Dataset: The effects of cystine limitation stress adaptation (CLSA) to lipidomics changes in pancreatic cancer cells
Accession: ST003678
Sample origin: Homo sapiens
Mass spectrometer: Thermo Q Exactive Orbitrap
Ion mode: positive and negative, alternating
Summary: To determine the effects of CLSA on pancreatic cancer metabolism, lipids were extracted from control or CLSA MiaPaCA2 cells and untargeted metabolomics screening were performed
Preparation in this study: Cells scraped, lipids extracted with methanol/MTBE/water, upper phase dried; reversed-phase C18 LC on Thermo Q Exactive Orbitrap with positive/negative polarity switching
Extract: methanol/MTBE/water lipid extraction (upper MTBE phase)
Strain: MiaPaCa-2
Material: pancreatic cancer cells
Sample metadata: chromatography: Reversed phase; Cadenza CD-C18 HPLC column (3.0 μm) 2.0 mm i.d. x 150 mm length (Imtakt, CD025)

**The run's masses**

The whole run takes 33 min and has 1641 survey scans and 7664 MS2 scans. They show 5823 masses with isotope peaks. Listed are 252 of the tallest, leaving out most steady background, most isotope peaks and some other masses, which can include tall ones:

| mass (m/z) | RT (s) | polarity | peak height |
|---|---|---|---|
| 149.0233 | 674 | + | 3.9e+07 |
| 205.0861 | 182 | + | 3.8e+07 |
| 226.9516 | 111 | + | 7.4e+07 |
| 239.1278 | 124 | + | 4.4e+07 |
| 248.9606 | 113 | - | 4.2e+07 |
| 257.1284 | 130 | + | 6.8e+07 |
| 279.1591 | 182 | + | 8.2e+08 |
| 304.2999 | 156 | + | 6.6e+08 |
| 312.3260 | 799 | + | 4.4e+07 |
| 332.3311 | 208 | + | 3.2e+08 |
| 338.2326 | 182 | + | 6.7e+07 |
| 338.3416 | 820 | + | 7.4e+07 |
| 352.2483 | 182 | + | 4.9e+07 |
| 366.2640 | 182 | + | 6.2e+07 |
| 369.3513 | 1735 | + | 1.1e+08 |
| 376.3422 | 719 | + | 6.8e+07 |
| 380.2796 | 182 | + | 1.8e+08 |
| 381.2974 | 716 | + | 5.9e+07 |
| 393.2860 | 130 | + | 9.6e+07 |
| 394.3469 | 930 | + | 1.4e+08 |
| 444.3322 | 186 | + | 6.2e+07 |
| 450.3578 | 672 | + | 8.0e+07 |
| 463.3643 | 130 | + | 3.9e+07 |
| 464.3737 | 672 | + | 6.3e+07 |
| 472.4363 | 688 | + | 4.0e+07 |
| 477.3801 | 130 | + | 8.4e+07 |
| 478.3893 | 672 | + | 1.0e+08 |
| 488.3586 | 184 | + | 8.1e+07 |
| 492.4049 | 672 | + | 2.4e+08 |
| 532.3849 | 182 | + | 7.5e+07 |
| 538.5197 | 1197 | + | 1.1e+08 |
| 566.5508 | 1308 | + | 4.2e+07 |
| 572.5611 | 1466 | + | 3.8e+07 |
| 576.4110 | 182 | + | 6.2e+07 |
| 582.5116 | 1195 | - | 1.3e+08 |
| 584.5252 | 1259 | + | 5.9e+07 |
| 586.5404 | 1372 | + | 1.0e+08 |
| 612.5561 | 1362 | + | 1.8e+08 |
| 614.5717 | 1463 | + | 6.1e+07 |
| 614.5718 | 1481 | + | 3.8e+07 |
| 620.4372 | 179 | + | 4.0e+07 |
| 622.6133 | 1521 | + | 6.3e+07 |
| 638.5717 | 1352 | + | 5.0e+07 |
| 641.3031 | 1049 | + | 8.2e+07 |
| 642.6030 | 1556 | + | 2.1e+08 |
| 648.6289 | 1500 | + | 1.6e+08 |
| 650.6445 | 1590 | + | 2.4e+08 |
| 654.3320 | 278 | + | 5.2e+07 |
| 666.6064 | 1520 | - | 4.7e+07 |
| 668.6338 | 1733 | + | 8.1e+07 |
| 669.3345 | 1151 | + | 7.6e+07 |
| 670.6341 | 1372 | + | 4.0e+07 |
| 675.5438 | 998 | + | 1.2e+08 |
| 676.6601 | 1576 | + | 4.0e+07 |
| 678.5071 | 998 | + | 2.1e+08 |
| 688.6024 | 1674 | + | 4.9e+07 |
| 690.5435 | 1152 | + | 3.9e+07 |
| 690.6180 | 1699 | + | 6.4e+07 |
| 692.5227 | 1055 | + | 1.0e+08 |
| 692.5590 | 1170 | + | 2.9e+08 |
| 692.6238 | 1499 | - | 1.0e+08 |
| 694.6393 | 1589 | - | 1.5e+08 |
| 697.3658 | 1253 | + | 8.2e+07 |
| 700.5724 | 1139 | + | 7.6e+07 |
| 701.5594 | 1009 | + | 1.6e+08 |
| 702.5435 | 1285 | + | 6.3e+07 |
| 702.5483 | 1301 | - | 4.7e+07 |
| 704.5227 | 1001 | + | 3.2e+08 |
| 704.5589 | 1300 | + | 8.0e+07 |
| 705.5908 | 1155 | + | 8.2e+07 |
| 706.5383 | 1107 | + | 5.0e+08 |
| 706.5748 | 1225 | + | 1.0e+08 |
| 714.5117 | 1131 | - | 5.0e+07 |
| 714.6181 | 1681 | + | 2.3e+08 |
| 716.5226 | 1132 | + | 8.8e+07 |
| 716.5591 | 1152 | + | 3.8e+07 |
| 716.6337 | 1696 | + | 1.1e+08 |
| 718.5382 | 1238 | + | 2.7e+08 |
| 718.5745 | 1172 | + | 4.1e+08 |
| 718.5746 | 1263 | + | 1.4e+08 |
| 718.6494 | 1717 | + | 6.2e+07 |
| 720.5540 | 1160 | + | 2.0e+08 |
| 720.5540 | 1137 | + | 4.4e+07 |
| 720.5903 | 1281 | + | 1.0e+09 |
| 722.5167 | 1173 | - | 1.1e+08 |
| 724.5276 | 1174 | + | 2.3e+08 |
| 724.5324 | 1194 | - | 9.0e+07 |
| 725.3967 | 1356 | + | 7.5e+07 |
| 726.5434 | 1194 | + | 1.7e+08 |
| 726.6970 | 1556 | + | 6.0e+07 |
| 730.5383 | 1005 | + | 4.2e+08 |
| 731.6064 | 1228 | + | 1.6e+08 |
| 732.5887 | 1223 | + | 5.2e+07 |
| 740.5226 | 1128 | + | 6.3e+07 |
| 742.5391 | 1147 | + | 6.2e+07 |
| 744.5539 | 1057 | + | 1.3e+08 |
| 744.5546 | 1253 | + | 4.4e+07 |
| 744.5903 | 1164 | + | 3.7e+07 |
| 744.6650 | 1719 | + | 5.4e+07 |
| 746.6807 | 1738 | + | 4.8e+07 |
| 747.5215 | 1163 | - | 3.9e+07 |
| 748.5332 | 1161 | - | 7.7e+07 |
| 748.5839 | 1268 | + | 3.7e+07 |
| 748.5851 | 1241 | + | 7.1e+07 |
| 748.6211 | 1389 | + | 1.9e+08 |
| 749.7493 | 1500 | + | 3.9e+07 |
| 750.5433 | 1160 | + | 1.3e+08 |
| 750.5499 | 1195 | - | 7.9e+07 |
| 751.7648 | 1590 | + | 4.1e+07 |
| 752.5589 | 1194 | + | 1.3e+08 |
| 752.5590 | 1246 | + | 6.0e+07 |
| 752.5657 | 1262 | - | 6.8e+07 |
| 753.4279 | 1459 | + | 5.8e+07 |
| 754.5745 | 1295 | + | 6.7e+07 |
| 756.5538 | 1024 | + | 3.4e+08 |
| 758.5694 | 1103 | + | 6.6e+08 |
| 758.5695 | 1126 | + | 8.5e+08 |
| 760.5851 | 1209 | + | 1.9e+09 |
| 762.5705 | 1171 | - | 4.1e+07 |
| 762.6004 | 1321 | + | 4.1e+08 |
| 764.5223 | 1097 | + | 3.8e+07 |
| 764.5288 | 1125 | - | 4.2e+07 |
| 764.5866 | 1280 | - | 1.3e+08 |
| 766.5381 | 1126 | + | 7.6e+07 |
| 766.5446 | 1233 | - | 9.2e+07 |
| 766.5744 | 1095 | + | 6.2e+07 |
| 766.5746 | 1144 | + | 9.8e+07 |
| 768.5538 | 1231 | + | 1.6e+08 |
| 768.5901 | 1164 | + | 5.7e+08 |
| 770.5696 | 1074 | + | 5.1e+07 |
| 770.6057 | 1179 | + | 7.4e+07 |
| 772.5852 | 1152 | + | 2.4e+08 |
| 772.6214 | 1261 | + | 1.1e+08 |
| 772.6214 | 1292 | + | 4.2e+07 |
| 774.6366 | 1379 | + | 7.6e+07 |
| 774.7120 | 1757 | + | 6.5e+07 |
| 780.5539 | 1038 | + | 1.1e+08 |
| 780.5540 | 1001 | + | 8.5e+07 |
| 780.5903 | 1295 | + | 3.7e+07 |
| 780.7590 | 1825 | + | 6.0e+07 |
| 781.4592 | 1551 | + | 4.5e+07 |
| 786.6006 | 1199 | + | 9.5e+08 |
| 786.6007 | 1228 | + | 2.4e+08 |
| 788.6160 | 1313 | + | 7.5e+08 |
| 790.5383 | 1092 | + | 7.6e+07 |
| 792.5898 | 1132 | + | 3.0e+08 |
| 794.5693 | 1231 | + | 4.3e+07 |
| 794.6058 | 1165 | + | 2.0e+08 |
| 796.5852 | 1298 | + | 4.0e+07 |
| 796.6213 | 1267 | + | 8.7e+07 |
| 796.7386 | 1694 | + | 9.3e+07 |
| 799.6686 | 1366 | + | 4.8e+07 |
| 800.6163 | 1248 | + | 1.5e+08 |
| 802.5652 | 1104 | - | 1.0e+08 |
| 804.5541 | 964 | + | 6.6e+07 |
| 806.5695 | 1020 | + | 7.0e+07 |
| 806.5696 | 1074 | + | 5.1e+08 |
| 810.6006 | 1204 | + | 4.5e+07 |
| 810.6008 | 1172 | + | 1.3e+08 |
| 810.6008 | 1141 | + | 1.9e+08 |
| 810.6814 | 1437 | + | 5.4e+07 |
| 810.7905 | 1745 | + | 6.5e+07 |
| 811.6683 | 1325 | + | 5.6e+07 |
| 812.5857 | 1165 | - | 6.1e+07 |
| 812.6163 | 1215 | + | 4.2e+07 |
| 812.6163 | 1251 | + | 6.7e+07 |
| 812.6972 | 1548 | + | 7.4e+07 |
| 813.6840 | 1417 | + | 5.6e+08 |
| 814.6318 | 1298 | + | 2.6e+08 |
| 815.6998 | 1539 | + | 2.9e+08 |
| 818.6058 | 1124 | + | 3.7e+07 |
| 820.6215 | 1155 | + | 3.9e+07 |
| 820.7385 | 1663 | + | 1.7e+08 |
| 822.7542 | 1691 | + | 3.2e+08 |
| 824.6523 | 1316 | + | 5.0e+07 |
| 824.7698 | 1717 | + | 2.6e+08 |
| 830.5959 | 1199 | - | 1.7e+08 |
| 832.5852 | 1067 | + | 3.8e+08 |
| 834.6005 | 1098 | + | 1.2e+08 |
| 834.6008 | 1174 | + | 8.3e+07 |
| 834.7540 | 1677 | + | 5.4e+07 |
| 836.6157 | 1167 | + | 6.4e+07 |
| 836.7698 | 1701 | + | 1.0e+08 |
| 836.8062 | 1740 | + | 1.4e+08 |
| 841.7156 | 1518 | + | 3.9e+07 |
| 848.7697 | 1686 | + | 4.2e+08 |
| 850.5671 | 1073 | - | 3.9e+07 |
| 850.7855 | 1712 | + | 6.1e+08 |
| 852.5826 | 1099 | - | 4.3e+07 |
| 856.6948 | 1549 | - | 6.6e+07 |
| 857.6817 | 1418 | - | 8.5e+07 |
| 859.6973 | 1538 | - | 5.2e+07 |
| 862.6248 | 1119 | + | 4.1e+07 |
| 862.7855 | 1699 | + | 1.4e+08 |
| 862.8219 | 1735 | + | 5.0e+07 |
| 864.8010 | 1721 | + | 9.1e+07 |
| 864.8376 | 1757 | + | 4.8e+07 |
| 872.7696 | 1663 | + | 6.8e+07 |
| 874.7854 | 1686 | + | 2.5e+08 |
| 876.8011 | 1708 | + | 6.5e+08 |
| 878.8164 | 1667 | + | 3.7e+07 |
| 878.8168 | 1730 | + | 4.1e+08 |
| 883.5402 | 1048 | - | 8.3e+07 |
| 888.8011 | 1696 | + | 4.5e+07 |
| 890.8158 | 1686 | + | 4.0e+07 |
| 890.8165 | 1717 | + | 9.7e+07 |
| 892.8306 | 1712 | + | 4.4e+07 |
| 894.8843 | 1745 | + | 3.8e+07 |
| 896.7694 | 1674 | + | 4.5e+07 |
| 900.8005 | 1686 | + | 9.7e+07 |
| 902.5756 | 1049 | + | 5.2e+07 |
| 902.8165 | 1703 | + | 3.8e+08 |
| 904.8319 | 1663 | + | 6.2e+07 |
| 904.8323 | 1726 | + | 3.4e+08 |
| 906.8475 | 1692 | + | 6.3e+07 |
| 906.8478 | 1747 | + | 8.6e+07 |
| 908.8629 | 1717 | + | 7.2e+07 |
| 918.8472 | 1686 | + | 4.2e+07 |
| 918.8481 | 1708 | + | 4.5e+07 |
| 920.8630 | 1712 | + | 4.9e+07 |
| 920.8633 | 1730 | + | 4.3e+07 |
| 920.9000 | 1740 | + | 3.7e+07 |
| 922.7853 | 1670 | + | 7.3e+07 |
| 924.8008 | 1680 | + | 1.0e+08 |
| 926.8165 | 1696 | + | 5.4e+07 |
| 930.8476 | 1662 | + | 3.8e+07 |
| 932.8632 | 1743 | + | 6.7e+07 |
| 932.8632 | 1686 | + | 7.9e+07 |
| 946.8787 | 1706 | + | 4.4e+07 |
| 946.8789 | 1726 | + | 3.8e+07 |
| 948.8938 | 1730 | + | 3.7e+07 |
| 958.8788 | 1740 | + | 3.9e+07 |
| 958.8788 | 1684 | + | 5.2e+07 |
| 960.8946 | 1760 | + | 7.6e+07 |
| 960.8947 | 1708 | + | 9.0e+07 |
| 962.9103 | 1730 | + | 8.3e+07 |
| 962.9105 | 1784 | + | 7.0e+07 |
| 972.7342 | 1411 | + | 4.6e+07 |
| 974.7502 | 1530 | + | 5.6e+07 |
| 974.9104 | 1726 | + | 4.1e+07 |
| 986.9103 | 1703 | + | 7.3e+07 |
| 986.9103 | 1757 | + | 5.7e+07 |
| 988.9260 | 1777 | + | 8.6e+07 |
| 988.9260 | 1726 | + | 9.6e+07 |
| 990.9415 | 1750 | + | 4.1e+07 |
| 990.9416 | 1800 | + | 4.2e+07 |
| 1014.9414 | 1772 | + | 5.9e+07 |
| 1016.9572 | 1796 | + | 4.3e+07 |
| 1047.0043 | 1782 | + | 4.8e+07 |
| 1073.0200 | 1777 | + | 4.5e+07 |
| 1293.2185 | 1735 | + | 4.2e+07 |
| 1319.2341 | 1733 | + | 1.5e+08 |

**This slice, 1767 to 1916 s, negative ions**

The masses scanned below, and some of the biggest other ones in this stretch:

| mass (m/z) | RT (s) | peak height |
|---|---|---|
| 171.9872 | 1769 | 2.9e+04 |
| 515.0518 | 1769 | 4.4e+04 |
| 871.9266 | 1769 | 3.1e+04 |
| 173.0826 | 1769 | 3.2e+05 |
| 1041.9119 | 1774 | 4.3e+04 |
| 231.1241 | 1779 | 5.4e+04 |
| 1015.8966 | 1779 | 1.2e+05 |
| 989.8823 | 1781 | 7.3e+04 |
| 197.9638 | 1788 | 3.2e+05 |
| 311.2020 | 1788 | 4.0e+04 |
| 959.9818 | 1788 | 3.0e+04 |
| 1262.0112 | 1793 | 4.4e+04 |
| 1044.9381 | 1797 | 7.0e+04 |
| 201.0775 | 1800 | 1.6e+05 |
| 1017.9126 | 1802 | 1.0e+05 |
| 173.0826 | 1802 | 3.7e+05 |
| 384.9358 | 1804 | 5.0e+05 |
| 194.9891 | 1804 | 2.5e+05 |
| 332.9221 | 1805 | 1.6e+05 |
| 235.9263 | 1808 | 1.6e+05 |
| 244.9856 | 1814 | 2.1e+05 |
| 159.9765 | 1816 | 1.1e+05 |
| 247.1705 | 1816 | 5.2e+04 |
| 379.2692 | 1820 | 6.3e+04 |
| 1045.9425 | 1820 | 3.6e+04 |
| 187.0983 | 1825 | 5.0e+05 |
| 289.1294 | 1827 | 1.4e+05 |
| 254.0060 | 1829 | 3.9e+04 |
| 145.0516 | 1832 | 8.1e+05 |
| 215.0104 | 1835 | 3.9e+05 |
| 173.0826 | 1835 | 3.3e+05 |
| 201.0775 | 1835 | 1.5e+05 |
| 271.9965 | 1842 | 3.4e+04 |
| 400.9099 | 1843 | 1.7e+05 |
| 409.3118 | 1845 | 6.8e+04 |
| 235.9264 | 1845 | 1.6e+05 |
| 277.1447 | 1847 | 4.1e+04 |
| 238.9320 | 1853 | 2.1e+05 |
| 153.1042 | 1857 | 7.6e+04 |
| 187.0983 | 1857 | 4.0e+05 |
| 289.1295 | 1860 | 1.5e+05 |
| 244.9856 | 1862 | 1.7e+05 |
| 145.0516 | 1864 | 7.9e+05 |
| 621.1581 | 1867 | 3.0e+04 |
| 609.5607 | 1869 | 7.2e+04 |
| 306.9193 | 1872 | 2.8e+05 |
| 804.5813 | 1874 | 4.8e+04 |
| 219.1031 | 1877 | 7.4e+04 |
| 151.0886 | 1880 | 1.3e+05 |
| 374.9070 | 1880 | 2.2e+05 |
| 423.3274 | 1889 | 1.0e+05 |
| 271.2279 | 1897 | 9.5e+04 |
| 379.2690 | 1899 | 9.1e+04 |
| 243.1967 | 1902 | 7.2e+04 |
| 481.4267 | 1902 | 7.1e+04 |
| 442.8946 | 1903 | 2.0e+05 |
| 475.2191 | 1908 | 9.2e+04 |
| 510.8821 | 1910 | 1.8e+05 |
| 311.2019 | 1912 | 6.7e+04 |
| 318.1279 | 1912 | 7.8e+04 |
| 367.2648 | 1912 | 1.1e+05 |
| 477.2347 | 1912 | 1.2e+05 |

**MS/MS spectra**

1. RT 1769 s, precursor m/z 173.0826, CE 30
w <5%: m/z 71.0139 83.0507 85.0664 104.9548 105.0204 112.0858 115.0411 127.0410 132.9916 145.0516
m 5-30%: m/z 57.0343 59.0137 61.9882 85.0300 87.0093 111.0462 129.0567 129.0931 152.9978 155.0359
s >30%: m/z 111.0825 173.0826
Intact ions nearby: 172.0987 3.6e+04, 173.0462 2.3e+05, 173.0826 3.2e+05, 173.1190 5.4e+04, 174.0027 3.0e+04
The ion is C8H13O4-.
Peaks: m/z 57.0343 C3H5O- | m/z 59.0137 C2H3O2- | m/z 71.0139 C3H3O2- | m/z 83.0507 C5H7O- (C3H6O3 lost) | m/z 85.0300 C4H5O2- (C4H8O2 lost) | m/z 85.0664 C5H9O- (C3H4O3 lost) | m/z 87.0093 C3H3O3- (C5H10O lost) | m/z 111.0462 C6H7O2- (C2H6O2 lost) | m/z 111.0825 C7H11O- (CH2O3 lost) | m/z 115.0411 C5H7O3- (C3H6O lost) | m/z 127.0410 C6H7O3- (C2H6O lost) | m/z 129.0567 C6H9O3- (C2H4O lost) | m/z 129.0931 C7H13O2- (CO2 lost) | m/z 173.0826 precursor

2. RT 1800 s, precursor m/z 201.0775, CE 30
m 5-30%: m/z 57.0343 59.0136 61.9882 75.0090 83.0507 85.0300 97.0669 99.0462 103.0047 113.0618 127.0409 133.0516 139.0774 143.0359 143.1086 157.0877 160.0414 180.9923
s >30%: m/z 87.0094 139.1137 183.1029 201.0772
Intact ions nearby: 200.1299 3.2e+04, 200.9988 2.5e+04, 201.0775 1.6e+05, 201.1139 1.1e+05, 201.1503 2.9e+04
Ion formula probably C9H13O5-. The spectrum may be mixed.
Peaks: m/z 57.0343 C3H5O- | m/z 59.0136 C2H3O2- | m/z 75.0090 C2H3O3- | m/z 83.0507 C5H7O- | m/z 85.0300 C4H5O2- | m/z 87.0094 C3H3O3- | m/z 97.0669 C6H9O- | m/z 103.0047 C3H3O4- (C6H10O lost) | m/z 113.0618 C6H9O2- (C3H4O3 lost) | m/z 127.0409 C6H7O3- (C3H6O2 lost) | m/z 133.0516 C5H9O4- (C4H4O lost) | m/z 139.0774 C8H11O2- (CH2O3 lost) | m/z 143.0359 C6H7O4- (C3H6O lost) | m/z 157.0877 C8H13O3- (CO2 lost) | m/z 201.0772 precursor

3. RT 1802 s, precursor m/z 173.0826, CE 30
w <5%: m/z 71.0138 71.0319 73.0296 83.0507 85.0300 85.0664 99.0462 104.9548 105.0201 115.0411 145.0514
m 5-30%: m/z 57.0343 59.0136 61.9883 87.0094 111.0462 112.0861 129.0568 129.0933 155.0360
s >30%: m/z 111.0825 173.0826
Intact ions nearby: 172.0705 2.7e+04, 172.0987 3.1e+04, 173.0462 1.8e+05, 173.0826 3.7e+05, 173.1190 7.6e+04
C8H13O4-; most likely C8H14O4 as [M-H]-. No structure assigned.
Peaks: m/z 57.0343 C3H5O- | m/z 59.0136 C2H3O2- | m/z 73.0296 C3H5O2- | m/z 83.0507 C5H7O- (C3H6O3 lost) | m/z 85.0300 C4H5O2- (C4H8O2 lost) | m/z 87.0094 C3H3O3- (C5H10O lost) | m/z 99.0462 C5H7O2- (C3H6O2 lost) | m/z 111.0462 C6H7O2- (C2H6O2 lost) | m/z 111.0825 C7H11O- (CH2O3 lost) | m/z 129.0568 C6H9O3- (C2H4O lost) | m/z 173.0826 precursor

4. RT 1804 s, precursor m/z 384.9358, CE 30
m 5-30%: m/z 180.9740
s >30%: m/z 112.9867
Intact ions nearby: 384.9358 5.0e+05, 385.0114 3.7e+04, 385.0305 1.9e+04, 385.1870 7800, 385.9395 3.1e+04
Reads as salt cluster ion (C6O6F9Na2-).

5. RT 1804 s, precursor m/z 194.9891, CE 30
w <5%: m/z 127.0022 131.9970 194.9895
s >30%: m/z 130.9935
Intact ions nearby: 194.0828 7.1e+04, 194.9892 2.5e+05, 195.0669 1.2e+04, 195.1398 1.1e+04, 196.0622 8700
Ion formula probably C4HF6O2-.
Peaks: m/z 130.9935 C3F5- (CHFO2 lost) | m/z 194.9895 precursor
Structure candidates for C4H2F6O2 [M-H]-, most likely first: 3,3,3-trifluoro-2-(trifluoromethyl)propanoic acid, O=C(O)C(C(F)(F)F)C(F)(F)F 0.30 | something else 0.70

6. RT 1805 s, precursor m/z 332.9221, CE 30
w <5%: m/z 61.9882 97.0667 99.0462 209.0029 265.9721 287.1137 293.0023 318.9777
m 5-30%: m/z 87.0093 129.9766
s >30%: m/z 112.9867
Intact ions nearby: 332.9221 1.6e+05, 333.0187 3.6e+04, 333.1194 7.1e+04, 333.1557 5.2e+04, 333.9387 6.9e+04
Likely inorganic or metal-containing ion. The spectrum may be mixed.

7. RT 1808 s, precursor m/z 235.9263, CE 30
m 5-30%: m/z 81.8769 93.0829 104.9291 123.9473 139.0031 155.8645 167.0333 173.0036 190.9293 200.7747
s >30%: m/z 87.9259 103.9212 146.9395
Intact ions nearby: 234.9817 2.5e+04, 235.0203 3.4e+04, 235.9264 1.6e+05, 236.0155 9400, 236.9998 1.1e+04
Likely inorganic or metal-containing ion.

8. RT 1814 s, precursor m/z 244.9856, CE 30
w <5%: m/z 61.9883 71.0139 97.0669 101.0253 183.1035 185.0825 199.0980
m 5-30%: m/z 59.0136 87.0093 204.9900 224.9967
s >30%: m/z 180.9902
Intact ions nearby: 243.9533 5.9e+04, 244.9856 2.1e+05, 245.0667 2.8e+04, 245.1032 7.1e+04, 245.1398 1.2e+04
Ranked ion formulas (unconfirmed): C8H6O7P- 0.73. Top candidate: [M-H]- of C8H7O7P. Assuming C8H6O7P-: peaks explained: 87.0093 C3H3O3-, 59.0136 C2H3O2-.

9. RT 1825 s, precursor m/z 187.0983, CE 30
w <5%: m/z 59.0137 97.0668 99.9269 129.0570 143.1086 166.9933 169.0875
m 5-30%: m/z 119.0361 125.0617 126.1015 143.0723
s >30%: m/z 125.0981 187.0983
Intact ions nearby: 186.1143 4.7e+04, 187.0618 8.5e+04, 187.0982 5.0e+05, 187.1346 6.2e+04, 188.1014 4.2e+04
Ion formula probably C9H15O4-. This spectrum alone may not be enough to confirm it.
Peaks: m/z 59.0137 C2H3O2- | m/z 125.0617 C7H9O2- (C2H6O2 lost) | m/z 125.0981 C8H13O- (CH2O3 lost) | m/z 143.0723 C7H11O3- (C2H4O lost) | m/z 187.0983 precursor

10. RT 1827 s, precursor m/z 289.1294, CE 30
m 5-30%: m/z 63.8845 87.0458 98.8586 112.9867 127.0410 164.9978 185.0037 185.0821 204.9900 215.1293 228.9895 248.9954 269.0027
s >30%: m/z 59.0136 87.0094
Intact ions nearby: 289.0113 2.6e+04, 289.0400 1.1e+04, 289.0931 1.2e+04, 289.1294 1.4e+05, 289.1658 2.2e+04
Mass differences fit C2H2O3 to 215.1293. Ranked ion formulas (unconfirmed): C13H21O7- 0.62. Assuming C13H21O7-: fragment formulas: 215.1293 C11H19O4-, 185.0821 C9H13O4-, 127.0410 C6H7O3-, 87.0458 C4H7O2-, 87.0094 C3H3O3-, 59.0136 C2H3O2-.

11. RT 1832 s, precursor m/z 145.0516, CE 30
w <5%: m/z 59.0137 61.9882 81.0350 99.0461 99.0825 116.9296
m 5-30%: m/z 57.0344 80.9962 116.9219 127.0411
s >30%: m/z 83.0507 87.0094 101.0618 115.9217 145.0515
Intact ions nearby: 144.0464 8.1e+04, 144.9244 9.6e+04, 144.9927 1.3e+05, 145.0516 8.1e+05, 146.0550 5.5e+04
Ion formula probably C6H9O4-.
Peaks: m/z 57.0344 C3H5O- (C3H4O3 lost) | m/z 59.0137 C2H3O2- (C4H6O2 lost) | m/z 81.0350 C5H5O- (CH2O2 + H2O lost) | m/z 83.0507 C5H7O- (CH2O3 lost) | m/z 87.0094 C3H3O3- (C3H6O lost) | m/z 101.0618 C5H9O2- (CO2 lost) | m/z 127.0411 C6H7O3- (H2O lost) | m/z 145.0515 precursor

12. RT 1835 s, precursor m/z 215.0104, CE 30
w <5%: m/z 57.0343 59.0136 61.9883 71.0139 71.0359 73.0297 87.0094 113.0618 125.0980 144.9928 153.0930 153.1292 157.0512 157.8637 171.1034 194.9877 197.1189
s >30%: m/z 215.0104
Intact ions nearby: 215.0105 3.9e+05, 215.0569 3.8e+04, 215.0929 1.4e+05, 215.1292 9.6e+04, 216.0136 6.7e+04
Low-mass fragments fit 87.0094 C3H3O3-, 73.0297 C3H5O2-, 71.0139 C3H3O2-, 59.0136 C2H3O2-, 57.0343 C3H5O-.

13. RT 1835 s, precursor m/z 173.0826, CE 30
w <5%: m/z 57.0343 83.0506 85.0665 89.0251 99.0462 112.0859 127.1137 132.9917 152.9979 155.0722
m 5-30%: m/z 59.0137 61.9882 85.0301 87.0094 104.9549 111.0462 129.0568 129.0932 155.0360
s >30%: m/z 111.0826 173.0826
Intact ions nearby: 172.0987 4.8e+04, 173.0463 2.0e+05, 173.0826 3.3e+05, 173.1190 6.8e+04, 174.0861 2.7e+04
The ion is C8H13O4-.
Peaks: m/z 59.0137 C2H3O2- | m/z 85.0301 C4H5O2- (C4H8O2 lost) | m/z 85.0665 C5H9O- (C3H4O3 lost) | m/z 87.0094 C3H3O3- (C5H10O lost) | m/z 99.0462 C5H7O2- (C3H6O2 lost) | m/z 111.0462 C6H7O2- (C2H6O2 lost) | m/z 111.0826 C7H11O- (CH2O3 lost) | m/z 129.0568 C6H9O3- (C2H4O lost) | m/z 129.0932 C7H13O2- (CO2 lost) | m/z 173.0826 precursor

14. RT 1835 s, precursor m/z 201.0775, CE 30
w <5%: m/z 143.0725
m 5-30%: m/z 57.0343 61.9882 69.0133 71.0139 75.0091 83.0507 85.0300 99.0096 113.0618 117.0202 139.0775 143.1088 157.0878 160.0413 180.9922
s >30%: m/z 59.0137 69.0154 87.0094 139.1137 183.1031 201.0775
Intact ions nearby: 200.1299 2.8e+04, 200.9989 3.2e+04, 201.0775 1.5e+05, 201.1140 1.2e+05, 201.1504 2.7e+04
Ion formula probably C9H13O5-. A better scan would help confirm this. The spectrum may be mixed.
Peaks: m/z 57.0343 C3H5O- | m/z 59.0137 C2H3O2- | m/z 71.0139 C3H3O2- | m/z 75.0091 C2H3O3- | m/z 83.0507 C5H7O- | m/z 85.0300 C4H5O2- | m/z 87.0094 C3H3O3- | m/z 99.0096 C4H3O3- | m/z 113.0618 C6H9O2- (C3H4O3 lost) | m/z 117.0202 C4H5O4- (C5H8O lost) | m/z 139.0775 C8H11O2- (CH2O3 lost) | m/z 143.0725 C7H11O3- (C2H2O2 lost) | m/z 157.0878 C8H13O3- (CO2 lost) | m/z 201.0775 precursor

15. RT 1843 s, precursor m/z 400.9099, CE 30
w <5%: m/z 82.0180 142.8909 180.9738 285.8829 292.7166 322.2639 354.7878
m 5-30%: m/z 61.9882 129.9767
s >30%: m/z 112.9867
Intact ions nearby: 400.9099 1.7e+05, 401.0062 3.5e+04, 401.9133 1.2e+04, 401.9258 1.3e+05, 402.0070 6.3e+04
Likely inorganic or metal-containing ion.

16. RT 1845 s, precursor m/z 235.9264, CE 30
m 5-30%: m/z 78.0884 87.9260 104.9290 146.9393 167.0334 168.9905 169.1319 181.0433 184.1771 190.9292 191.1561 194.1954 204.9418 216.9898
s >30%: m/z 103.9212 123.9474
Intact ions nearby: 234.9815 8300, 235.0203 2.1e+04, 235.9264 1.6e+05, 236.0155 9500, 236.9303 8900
Likely inorganic or metal-containing ion.

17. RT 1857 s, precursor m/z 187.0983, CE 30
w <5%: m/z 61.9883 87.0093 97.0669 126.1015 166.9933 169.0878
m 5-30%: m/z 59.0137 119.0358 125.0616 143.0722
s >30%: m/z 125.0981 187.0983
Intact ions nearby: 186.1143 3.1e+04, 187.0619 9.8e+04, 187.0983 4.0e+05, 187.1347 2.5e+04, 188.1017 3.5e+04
C9H15O4-; most likely C9H16O4 as [M-H]-. No structure assigned.
Peaks: m/z 59.0137 C2H3O2- | m/z 119.0358 C4H7O4- (C5H8 lost) | m/z 125.0616 C7H9O2- (C2H6O2 lost) | m/z 125.0981 C8H13O- (CH2O3 lost) | m/z 143.0722 C7H11O3- (C2H4O lost) | m/z 187.0983 precursor
Structure candidates for C9H16O4 [M-H]-, most likely first: Azelaic acid, O=C(O)CCCCCCCC(=O)O 0.17 | Aspinonene, CC(O)C=CC(O)(CO)C1OC1C 0.04 | something else 0.79

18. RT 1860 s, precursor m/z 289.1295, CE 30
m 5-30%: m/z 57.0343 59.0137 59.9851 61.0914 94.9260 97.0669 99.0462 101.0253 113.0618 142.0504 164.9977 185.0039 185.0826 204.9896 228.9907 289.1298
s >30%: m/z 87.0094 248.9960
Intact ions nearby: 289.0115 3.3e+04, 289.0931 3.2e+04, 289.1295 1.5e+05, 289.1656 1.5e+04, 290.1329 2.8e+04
Ion formula probably C13H21O7-.
Peaks: m/z 57.0343 C3H5O- | m/z 59.0137 C2H3O2- | m/z 87.0094 C3H3O3- | m/z 97.0669 C6H9O- | m/z 99.0462 C5H7O2- | m/z 101.0253 C4H5O3- | m/z 113.0618 C6H9O2- | m/z 185.0826 C9H13O4- | m/z 289.1298 precursor

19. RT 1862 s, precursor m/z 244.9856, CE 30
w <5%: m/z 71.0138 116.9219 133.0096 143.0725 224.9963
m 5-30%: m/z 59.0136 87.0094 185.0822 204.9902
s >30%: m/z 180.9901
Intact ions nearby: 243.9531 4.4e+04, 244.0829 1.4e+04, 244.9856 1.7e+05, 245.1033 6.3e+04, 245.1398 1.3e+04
C8H6O7P- fits the precursor's mass; [M-H]- of C8H7O7P. Structure not assigned.
Peaks: m/z 59.0136 C2H3O2- | m/z 87.0094 C3H3O3-

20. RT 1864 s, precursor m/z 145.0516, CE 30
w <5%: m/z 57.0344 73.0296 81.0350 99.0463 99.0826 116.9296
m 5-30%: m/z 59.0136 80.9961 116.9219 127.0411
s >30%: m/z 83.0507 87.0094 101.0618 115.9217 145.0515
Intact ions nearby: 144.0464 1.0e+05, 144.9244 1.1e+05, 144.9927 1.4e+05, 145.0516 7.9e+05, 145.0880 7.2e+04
Ion formula probably C6H9O4-.
Peaks: m/z 57.0344 C3H5O- (C3H4O3 lost) | m/z 59.0136 C2H3O2- (C4H6O2 lost) | m/z 83.0507 C5H7O- (CH2O3 lost) | m/z 87.0094 C3H3O3- (C3H6O lost) | m/z 101.0618 C5H9O2- (CO2 lost) | m/z 127.0411 C6H7O3- (H2O lost) | m/z 145.0515 precursor

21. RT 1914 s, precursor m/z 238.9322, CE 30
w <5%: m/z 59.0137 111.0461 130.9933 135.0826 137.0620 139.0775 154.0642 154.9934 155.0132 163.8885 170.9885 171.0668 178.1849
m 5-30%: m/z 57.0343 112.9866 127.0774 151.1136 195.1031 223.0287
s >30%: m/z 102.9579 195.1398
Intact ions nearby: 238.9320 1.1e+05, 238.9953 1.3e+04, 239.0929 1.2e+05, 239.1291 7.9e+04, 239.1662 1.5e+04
Unassigned. The spectrum may be mixed.

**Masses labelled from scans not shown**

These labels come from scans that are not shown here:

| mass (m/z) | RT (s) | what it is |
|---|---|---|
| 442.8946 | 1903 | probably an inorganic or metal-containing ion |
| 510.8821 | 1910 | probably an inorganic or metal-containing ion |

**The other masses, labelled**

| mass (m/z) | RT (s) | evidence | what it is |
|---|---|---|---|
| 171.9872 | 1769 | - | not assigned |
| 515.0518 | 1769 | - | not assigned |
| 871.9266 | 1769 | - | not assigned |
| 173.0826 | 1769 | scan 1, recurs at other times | C8H13O4- (perhaps background, or a peak's tail) |
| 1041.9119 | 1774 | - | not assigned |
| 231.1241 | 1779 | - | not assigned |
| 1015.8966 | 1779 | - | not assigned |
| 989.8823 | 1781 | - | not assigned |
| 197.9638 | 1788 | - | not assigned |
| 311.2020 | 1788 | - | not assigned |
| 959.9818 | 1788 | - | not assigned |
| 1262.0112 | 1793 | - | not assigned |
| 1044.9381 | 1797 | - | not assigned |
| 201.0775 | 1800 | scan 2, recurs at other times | tentatively C9H13O5- (the spectrum may be mixed) (perhaps background, or a peak's tail) |
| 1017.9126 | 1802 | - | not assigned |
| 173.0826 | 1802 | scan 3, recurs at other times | probably C8H14O4 [M-H]- (perhaps background, or a peak's tail) |
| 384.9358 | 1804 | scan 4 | probably a salt cluster ion |
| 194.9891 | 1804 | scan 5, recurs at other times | tentatively C4HF6O2- (perhaps background, or a peak's tail) |
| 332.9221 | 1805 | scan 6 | probably an inorganic or metal-containing ion |
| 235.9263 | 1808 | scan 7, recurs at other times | probably an inorganic or metal-containing ion (perhaps background, or a peak's tail) |
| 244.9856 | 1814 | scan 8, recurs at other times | not assigned (perhaps background, or a peak's tail) |
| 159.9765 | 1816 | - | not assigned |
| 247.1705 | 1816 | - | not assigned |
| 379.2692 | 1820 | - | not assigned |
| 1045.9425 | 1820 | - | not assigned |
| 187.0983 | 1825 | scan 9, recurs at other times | tentatively C9H15O4- (perhaps background, or a peak's tail) |
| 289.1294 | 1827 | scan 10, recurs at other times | not assigned (perhaps background, or a peak's tail) |
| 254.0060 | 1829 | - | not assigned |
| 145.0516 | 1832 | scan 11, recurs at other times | tentatively C6H9O4- (perhaps background, or a peak's tail) |
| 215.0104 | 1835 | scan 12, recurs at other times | not assigned (perhaps background, or a peak's tail) |
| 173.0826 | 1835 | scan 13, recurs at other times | C8H13O4- (perhaps background, or a peak's tail) |
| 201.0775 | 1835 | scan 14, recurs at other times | tentatively C9H13O5- (the spectrum may be mixed) (perhaps background, or a peak's tail) |
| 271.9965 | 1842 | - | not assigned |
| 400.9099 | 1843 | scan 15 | probably an inorganic or metal-containing ion |
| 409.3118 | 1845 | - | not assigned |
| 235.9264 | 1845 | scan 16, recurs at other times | probably an inorganic or metal-containing ion (perhaps background, or a peak's tail) |
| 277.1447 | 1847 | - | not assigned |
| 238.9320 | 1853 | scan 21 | not assigned |
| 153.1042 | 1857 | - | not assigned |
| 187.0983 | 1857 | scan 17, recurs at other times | probably C9H16O4 [M-H]- (perhaps background, or a peak's tail) |
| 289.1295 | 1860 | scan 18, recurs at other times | tentatively C13H21O7- (perhaps background, or a peak's tail) |
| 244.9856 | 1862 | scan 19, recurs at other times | probably C8H7O7P [M-H]- (perhaps background, or a peak's tail) |
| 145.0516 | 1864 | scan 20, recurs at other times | tentatively C6H9O4- (perhaps background, or a peak's tail) |
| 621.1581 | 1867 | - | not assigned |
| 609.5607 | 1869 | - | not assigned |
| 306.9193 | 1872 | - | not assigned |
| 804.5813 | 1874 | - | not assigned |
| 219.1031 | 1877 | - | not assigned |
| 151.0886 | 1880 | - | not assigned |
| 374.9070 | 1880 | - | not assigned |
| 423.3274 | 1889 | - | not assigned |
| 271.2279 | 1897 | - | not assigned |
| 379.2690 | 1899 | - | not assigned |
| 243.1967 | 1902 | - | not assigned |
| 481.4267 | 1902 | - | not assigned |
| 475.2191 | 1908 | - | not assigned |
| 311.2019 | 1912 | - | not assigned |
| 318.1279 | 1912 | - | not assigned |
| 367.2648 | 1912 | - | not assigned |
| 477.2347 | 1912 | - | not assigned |